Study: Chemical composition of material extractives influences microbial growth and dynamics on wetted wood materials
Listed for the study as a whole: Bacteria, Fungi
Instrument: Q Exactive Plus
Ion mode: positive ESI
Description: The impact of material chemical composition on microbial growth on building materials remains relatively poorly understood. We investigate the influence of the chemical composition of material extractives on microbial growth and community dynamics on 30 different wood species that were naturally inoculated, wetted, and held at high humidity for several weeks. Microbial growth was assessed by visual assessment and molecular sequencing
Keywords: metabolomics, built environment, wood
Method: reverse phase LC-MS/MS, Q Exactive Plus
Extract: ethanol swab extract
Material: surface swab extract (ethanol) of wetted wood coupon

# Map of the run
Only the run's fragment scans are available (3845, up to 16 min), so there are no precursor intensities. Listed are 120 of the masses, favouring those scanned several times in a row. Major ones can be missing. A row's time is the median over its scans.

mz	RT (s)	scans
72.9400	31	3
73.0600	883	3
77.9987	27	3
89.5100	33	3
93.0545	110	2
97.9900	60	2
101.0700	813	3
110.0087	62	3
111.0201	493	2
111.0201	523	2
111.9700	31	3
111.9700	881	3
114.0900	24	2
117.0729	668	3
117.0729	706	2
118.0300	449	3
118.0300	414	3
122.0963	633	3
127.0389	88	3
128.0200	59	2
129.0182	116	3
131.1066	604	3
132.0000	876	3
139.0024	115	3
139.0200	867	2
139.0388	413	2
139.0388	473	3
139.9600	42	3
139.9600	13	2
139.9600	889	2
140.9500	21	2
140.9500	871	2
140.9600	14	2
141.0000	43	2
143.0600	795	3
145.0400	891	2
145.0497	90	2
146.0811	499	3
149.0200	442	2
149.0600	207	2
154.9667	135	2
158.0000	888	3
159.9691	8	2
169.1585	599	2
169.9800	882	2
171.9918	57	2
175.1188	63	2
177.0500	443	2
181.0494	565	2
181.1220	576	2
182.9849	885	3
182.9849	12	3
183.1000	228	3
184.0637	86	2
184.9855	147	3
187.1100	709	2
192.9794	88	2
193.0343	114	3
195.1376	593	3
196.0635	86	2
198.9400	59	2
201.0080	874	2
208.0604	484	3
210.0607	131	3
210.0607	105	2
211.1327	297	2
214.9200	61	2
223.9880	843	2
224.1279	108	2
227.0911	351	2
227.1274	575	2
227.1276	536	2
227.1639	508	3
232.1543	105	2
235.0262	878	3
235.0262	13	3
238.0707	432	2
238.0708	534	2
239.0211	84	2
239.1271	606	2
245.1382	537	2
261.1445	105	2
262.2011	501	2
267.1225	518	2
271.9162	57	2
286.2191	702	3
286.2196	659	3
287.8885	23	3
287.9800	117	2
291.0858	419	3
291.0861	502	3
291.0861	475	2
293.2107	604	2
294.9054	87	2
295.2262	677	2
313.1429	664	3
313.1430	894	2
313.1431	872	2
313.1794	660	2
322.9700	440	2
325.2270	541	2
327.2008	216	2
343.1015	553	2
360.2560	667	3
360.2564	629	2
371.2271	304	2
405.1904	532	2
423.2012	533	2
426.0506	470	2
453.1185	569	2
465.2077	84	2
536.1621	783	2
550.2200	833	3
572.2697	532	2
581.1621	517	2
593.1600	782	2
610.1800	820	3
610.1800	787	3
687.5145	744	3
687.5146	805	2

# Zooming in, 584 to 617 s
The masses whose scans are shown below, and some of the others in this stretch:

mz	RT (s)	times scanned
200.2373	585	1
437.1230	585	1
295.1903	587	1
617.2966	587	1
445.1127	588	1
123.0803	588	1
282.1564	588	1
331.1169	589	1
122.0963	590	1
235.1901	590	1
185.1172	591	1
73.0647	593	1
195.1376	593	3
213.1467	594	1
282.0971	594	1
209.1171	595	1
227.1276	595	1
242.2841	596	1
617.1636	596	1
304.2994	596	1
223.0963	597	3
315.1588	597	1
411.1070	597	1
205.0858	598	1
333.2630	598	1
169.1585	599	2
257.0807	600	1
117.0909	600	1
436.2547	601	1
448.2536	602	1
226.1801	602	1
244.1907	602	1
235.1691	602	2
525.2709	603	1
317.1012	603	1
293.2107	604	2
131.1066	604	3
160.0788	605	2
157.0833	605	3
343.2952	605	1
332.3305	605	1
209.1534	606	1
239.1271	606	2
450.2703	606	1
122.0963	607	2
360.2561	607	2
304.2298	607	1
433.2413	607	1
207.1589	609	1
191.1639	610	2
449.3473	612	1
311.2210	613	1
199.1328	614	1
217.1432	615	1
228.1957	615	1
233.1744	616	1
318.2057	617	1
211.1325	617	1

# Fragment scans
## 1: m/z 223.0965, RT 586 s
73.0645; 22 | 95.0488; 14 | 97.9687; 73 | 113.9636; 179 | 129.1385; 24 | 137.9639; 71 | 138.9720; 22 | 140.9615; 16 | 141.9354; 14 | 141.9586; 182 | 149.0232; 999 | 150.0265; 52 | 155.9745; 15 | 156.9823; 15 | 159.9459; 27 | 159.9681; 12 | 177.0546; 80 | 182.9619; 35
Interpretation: Tentatively Diethyl phthalate, CCOC(=O)c1ccccc1C(=O)OCC (C12H14O4, [M+H]+). Estimated probability 0.58. Class: Benzene and substituted derivatives.
Fragment ions:
- 177.0546: C10H9O3+
- 149.0232: C8H5O3+
Chance of each structure for C12H14O4 [M+H]+:
- Diethyl phthalate, CCOC(=O)c1ccccc1C(=O)OCC, p=0.58
- something else, p=0.42

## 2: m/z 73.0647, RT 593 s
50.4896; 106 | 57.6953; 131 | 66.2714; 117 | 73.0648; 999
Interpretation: Composition C4H9O+; not identified further. This scan alone may not settle the call.

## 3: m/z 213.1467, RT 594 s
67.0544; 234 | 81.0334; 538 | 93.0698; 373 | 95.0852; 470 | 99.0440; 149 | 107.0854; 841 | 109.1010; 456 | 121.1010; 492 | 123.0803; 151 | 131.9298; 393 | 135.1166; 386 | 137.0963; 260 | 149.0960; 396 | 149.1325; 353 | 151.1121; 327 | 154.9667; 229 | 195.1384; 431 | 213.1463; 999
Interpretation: Composition C12H21O3+; not identified further. This scan alone may not settle the call. Estimated probability 0.96.
Fragment ions:
- 213.1463: precursor
- 195.1384: C12H19O2+
- 151.1121: C10H15O+
- 149.1325: C11H17+
- 149.0960: C10H13O+
- 137.0963: C9H13O+
- 135.1166: C10H15+
- 123.0803: C8H11O+
- 121.1010: C9H13+
- 109.1010: C8H13+
- 107.0854: C8H11+
- 99.0440: C5H7O2+
- 95.0852: C7H11+
- 93.0698: C7H9+
- 81.0334: C5H5O+
- 67.0544: C5H7+

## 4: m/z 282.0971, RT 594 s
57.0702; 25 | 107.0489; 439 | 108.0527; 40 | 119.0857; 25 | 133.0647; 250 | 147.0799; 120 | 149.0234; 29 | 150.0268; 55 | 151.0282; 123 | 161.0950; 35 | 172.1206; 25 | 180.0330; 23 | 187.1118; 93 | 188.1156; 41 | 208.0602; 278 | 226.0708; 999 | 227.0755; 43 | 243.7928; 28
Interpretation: Tentative composition C13H16NO6+. Estimated probability 0.59.
Fragment ions:
- 226.0708: C10H12NO5+
- 208.0602: C10H10NO4+
- 147.0799: C10H11O+
- 133.0647: C9H9O+
- 107.0489: C7H7O+

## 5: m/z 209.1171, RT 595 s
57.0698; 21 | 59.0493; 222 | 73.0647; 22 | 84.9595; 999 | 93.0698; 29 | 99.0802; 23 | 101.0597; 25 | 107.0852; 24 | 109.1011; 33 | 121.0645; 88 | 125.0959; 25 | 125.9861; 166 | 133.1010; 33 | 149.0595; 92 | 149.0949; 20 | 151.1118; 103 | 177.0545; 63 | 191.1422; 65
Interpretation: Tentative composition C12H17O3+. Some main peaks are unassigned, so the spectrum may be mixed.

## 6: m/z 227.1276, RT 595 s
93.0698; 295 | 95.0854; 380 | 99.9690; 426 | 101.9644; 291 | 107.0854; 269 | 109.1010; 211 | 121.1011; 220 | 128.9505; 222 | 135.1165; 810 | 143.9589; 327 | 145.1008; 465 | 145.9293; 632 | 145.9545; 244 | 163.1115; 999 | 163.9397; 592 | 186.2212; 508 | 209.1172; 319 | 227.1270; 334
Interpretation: Likely formula C12H18O4 ([M+H]+, ion C12H19O4+). Estimated probability 0.77.
Fragment ions:
- 227.1270: precursor
- 209.1172: C12H17O3+
- 163.1115: C11H15O+
- 145.1008: C11H13+
- 135.1165: C10H15+
- 121.1011: C9H13+
- 109.1010: C8H13+
- 107.0854: C8H11+
- 95.0854: C7H11+
- 93.0698: C7H9+

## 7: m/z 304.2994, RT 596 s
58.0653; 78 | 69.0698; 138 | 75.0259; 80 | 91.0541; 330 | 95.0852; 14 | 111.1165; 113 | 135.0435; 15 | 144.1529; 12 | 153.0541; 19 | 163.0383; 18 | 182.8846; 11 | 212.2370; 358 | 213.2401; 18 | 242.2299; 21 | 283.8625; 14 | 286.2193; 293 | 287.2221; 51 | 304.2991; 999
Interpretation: [M]+ of C21H38N; probably Benzododecinium, CCCCCCCCCCCC[N+](C)(C)Cc1ccccc1 or a near isomer. Estimated probability 0.89. Class: Benzene and substituted derivatives.
Fragment ions:
- 304.2991: precursor
- 212.2370: C14H30N+
- 111.1165: C8H15+
- 91.0541: C7H7+
- 69.0698: C5H9+
- 58.0653: C3H8N+

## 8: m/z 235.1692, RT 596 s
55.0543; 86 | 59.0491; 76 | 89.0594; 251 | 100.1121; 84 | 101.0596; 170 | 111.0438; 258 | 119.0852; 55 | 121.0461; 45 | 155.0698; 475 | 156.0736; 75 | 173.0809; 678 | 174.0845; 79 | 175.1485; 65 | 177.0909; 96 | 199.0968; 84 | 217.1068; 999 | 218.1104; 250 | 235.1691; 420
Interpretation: Composition C15H23O2+; not identified further. This scan alone may not settle the call. Some main peaks are unassigned, so the spectrum may be mixed.

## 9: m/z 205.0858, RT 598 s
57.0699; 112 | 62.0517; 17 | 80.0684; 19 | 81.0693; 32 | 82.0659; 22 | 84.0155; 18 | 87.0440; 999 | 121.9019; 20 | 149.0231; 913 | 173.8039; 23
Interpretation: Tentatively Monobutyl phthalate, CCCCOC(=O)c1ccccc1C(=O)O (C12H14O4, [M+H-H2O]+). Estimated probability 0.65.
Fragment ions:
- 149.0231: C8H5O3+
- 87.0440: C4H7O2+
- 57.0699: C4H9+
Chance of each structure for C12H14O4 [M+H-H2O]+:
- Monobutyl phthalate, CCCCOC(=O)c1ccccc1C(=O)O, p=0.65
- something else, p=0.35

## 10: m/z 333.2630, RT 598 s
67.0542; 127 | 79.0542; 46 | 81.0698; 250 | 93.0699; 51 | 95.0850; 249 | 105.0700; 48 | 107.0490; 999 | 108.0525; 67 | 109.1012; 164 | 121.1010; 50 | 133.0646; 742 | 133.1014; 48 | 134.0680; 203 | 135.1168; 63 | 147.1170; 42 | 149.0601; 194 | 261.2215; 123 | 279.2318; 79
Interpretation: Likely formula C18H36O5 ([M+H]+, ion C18H37O5+). This scan alone may not settle the call. Estimated probability 0.85.
Fragment ions:
- 279.2318: C18H31O2+
- 261.2215: C18H29O+
- 147.1170: C11H15+
- 135.1168: C10H15+
- 133.1014: C10H13+
- 133.0646: C9H9O+
- 121.1010: C9H13+
- 109.1012: C8H13+
- 107.0490: C7H7O+
- 105.0700: C8H9+
- 95.0850: C7H11+
- 93.0699: C7H9+
- 81.0698: C6H9+
- 79.0542: C6H7+
- 67.0542: C5H7+

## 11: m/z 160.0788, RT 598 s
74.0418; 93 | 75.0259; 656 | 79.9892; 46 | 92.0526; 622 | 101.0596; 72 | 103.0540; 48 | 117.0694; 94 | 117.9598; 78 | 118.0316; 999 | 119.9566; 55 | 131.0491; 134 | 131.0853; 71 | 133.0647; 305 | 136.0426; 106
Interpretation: Tentative composition C7H14NOS+. Estimated probability 0.57.
Fragment ions:
- 118.0316: C4H8NOS+
- 92.0526: C3H10NS+
- 75.0259: C3H7S+

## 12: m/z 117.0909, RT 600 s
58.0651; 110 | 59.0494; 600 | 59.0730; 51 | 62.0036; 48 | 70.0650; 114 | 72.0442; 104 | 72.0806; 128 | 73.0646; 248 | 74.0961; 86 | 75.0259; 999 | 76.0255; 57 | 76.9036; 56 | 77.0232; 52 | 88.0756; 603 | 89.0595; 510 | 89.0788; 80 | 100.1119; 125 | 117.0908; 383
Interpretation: Possibly a dimer of the ion at 59.0494. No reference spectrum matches. No confident formula. Mass differences fit C2H4 to 89.0595. Fragments with one fitting formula: 89.0595 C4H9O2+, 88.0756 C4H10NO+, 72.0806 C4H10N+, 72.0442 C3H6NO+, 70.0650 C4H8N+, 59.0494 C3H7O+, 58.0651 C3H8N+. Commonly read as 89.0595 (polyethylene glycol unit), though other structures fit.

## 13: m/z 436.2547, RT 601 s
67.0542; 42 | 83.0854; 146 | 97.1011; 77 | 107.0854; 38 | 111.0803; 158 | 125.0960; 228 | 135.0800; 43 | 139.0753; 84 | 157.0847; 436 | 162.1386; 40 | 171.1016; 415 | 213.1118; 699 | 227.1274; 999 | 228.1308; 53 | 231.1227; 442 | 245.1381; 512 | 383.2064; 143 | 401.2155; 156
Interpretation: Tentative composition C20H38NO9+.
Fragment ions:
- 401.2155: C20H33O8+
- 383.2064: C20H31O7+
- 245.1381: C12H21O5+
- 231.1227: C11H19O5+
- 227.1274: C12H19O4+
- 213.1118: C11H17O4+
- 171.1016: C9H15O3+
- 157.0847: C8H13O3+
- 139.0753: C8H11O2+
- 135.0800: C9H11O+
- 125.0960: C8H13O+
- 111.0803: C7H11O+
- 97.1011: C7H13+
- 83.0854: C6H11+
- 67.0542: C5H7+

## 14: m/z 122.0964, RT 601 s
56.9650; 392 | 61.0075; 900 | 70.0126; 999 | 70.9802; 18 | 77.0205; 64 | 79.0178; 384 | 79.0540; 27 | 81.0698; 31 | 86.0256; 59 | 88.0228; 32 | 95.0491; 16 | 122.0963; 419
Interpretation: Tentative composition C8H12N+. This spectrum alone may not be enough to confirm it. Some main peaks are unassigned, so the spectrum may be mixed.

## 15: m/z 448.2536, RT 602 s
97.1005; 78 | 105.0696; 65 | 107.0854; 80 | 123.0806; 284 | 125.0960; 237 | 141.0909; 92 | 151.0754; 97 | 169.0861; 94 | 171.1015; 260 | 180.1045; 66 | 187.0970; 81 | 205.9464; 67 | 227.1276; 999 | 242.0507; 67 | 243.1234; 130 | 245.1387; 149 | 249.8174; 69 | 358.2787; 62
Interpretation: Likely formula C21H34O9 ([M+NH4]+, ion C21H38NO9+). Estimated probability 0.88.
Fragment ions:
- 245.1387: C12H21O5+
- 243.1234: C12H19O5+
- 242.0507: C6H12NO9+
- 227.1276: C12H19O4+
- 187.0970: C9H15O4+
- 171.1015: C9H15O3+
- 169.0861: C9H13O3+
- 151.0754: C9H11O2+
- 141.0909: C8H13O2+
- 125.0960: C8H13O+
- 123.0806: C8H11O+
- 107.0854: C8H11+
- 105.0696: C8H9+
- 97.1005: C7H13+

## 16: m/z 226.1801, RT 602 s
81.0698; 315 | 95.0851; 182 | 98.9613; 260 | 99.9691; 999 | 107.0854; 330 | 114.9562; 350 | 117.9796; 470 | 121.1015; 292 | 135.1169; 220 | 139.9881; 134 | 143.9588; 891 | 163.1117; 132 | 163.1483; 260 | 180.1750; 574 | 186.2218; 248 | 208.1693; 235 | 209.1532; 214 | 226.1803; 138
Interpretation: Composition C13H24NO2+; not identified further. Some main peaks are unassigned, so the spectrum may be mixed.

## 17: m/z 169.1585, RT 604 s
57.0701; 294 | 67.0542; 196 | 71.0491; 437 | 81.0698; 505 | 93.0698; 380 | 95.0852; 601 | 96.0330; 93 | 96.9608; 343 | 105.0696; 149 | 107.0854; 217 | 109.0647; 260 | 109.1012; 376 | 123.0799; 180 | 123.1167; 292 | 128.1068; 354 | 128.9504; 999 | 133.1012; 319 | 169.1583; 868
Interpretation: Likely formula C11H20O ([M+H]+, ion C11H21O+).

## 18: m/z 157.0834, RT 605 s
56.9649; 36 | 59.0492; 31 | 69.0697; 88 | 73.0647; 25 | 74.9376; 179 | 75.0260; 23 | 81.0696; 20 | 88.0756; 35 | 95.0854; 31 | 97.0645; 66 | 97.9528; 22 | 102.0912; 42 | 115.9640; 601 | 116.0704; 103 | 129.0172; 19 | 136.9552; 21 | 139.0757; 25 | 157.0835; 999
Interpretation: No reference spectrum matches. No confident formula. Fragments with one fitting formula: 116.0704 C5H10NO2+, 88.0756 C4H10NO+, 59.0492 C3H7O+.

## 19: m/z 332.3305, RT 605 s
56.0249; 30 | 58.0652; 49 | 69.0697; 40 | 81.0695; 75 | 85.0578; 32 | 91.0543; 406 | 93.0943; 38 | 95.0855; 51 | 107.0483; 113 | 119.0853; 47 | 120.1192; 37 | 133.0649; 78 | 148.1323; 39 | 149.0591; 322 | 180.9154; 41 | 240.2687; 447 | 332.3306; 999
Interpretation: [M]+ of C23H42N; probably Benzyl-dimethyl-tetradecylammonium, CCCCCCCCCCCCCC[N+](C)(C)Cc1ccccc1 or a near isomer. Estimated probability 0.89.
Fragment ions:
- 332.3306: precursor
- 240.2687: C16H34N+
- 119.0853: C9H11+
- 95.0855: C7H11+
- 91.0543: C7H7+
- 81.0695: C6H9+
- 69.0697: C5H9+
- 58.0652: C3H8N+

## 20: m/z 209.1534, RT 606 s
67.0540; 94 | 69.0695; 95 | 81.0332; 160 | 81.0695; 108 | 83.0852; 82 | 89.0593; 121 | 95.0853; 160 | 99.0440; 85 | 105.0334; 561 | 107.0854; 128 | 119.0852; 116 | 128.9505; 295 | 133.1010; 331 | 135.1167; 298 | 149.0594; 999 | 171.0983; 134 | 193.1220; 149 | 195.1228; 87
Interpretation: Likely formula C13H20O2 ([M+H]+, ion C13H21O2+). Estimated probability 0.76.
Fragment ions:
- 193.1220: C12H17O2+
- 135.1167: C10H15+
- 133.1010: C10H13+
- 119.0852: C9H11+
- 107.0854: C8H11+
- 105.0334: C7H5O+
- 99.0440: C5H7O2+
- 95.0853: C7H11+
- 83.0852: C6H11+
- 81.0695: C6H9+
- 81.0332: C5H5O+
- 69.0695: C5H9+
- 67.0540: C5H7+
Chance of each structure for C13H20O2 [M+H]+:
- CC(=O)C=CC12OC1(C)CCCC2(C)C, p=0.36
- Carvyl propionate, C=C(C)C1CC=C(C)C(OC(=O)CC)C1, p=0.05
- something else, p=0.59

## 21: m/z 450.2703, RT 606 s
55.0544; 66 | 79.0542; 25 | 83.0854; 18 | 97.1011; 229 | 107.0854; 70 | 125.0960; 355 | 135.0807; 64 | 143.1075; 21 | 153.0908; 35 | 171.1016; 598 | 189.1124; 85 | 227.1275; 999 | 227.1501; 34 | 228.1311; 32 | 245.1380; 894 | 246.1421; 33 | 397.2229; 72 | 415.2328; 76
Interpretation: Tentative composition C21H40NO9+.
Fragment ions:
- 415.2328: C21H35O8+
- 397.2229: C21H33O7+
- 245.1380: C12H21O5+
- 227.1275: C12H19O4+
- 189.1124: C9H17O4+
- 171.1016: C9H15O3+
- 135.0807: C9H11O+
- 125.0960: C8H13O+
- 107.0854: C8H11+
- 97.1011: C7H13+
- 55.0544: C4H7+

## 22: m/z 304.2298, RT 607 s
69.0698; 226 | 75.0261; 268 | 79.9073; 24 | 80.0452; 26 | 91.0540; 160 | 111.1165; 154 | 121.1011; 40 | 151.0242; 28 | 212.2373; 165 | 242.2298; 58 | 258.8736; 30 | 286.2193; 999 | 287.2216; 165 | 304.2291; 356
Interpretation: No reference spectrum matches. Tentative formulas, best first: C19H30NO2+ 0.79. If right, neutral C19H29NO2, [M+H]+. Under C19H30NO2+: assigned ions: 286.2193 C19H28NO+, 121.1011 C9H13+, 111.1165 C8H15+, 91.0540 C7H7+, 69.0698 C5H9+. Mass differences fit H2O to 286.2193.

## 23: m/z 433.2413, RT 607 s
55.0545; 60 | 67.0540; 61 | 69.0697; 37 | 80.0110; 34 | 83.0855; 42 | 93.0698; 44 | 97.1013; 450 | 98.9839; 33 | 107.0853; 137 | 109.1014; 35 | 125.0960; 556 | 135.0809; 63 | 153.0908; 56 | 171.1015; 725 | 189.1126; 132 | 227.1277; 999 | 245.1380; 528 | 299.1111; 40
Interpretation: Tentative composition C21H37O9+.
Fragment ions:
- 245.1380: C12H21O5+
- 227.1277: C12H19O4+
- 189.1126: C9H17O4+
- 171.1015: C9H15O3+
- 153.0908: C9H13O2+
- 135.0809: C9H11O+
- 125.0960: C8H13O+
- 107.0853: C8H11+
- 97.1013: C7H13+
- 93.0698: C7H9+
- 83.0855: C6H11+
- 67.0540: C5H7+
- 55.0545: C4H7+

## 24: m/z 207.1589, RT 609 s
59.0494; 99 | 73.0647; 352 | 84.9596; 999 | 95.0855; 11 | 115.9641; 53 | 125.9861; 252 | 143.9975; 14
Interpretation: Likely formula C10H22O4 ([M+H]+, ion C10H23O4+). Some main peaks are unassigned, so the spectrum may be mixed.

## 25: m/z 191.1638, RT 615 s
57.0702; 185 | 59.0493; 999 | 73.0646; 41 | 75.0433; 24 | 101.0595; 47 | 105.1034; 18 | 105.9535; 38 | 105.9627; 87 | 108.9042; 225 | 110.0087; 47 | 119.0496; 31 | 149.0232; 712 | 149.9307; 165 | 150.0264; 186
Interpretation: Likely formula C10H22O3 ([M+H]+, ion C10H23O3+). Some main peaks are unassigned, so the spectrum may be mixed.

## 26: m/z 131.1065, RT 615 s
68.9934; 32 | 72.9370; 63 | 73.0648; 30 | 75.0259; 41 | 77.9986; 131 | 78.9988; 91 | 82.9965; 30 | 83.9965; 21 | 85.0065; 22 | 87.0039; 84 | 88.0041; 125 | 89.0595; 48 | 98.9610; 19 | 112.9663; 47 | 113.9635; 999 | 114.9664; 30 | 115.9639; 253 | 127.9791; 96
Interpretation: Tentative composition C7H15O2+. Another ion of the same compound would help confirm this. Some main peaks are unassigned, so the spectrum may be mixed.

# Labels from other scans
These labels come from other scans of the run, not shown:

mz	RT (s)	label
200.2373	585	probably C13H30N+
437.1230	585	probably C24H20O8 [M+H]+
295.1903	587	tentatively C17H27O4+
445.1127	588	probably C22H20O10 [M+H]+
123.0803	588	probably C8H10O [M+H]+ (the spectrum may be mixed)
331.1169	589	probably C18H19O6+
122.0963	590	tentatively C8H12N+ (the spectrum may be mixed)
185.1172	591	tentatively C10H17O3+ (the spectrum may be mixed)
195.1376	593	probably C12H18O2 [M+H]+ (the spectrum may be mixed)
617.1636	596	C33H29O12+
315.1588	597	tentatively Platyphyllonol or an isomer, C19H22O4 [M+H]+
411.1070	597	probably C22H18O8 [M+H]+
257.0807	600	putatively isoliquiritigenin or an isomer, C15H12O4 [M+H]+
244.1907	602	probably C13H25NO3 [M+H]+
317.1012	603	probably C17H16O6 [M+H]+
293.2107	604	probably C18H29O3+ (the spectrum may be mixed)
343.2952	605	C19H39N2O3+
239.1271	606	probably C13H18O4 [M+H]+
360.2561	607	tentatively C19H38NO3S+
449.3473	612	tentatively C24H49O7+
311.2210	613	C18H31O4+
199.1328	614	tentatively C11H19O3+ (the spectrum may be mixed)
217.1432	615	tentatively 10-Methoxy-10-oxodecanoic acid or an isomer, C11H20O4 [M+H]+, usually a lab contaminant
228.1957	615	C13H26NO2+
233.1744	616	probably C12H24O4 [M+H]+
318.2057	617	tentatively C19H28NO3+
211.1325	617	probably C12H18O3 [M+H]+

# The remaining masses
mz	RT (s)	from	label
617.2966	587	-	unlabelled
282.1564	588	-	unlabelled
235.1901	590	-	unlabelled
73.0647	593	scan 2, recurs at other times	probably C4H9O+ (perhaps background, or a peak's tail)
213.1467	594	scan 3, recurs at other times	probably C12H21O3+ (perhaps background, or a peak's tail)
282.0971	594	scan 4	tentatively C13H16NO6+
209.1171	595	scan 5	tentatively C12H17O3+ (the spectrum may be mixed)
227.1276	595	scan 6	probably C12H18O4 [M+H]+
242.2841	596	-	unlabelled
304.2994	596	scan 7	likely Benzododecinium or an isomer, C21H38N [M]+, usually a lab contaminant
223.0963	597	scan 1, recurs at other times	tentatively Diethyl phthalate, C12H14O4 [M+H]+, usually a lab contaminant (perhaps background, or a peak's tail)
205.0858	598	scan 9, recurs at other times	tentatively Monobutyl phthalate, C12H14O4 [M+H-H2O]+, usually a lab contaminant (perhaps background, or a peak's tail)
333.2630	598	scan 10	probably C18H36O5 [M+H]+
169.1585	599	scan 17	probably C11H20O [M+H]+
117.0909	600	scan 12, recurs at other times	unlabelled (perhaps background, or a peak's tail)
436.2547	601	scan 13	tentatively C20H38NO9+
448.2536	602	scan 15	probably C21H34O9 [M+NH4]+
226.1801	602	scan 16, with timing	probably [M+H-H2O]+ of the molecule that gives 244.1907 (C13H25NO3)
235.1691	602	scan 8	probably C15H23O2+ (the spectrum may be mixed)
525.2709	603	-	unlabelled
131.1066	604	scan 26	tentatively C7H15O2+ (the spectrum may be mixed)
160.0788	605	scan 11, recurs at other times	tentatively C7H14NOS+ (perhaps background, or a peak's tail)
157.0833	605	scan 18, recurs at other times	unlabelled (perhaps background, or a peak's tail)
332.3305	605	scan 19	likely Benzyl-dimethyl-tetradecylammonium or an isomer, C23H42N [M]+, usually a lab contaminant
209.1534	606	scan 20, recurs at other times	probably C13H20O2 [M+H]+ (perhaps background, or a peak's tail)
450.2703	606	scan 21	tentatively C21H40NO9+
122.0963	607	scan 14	tentatively C8H12N+ (the spectrum may be mixed)
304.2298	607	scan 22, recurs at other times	unlabelled (perhaps background, or a peak's tail)
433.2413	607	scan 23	tentatively C21H37O9+
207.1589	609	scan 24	probably C10H22O4 [M+H]+ (the spectrum may be mixed)
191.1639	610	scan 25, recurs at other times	probably C10H22O3 [M+H]+ (the spectrum may be mixed) (perhaps background, or a peak's tail)

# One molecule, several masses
- At 602 s, 2 masses probably come from one molecule, C13H25NO3: 244.1907 [M+H]+ and 226.1801 [M+H-H2O]+.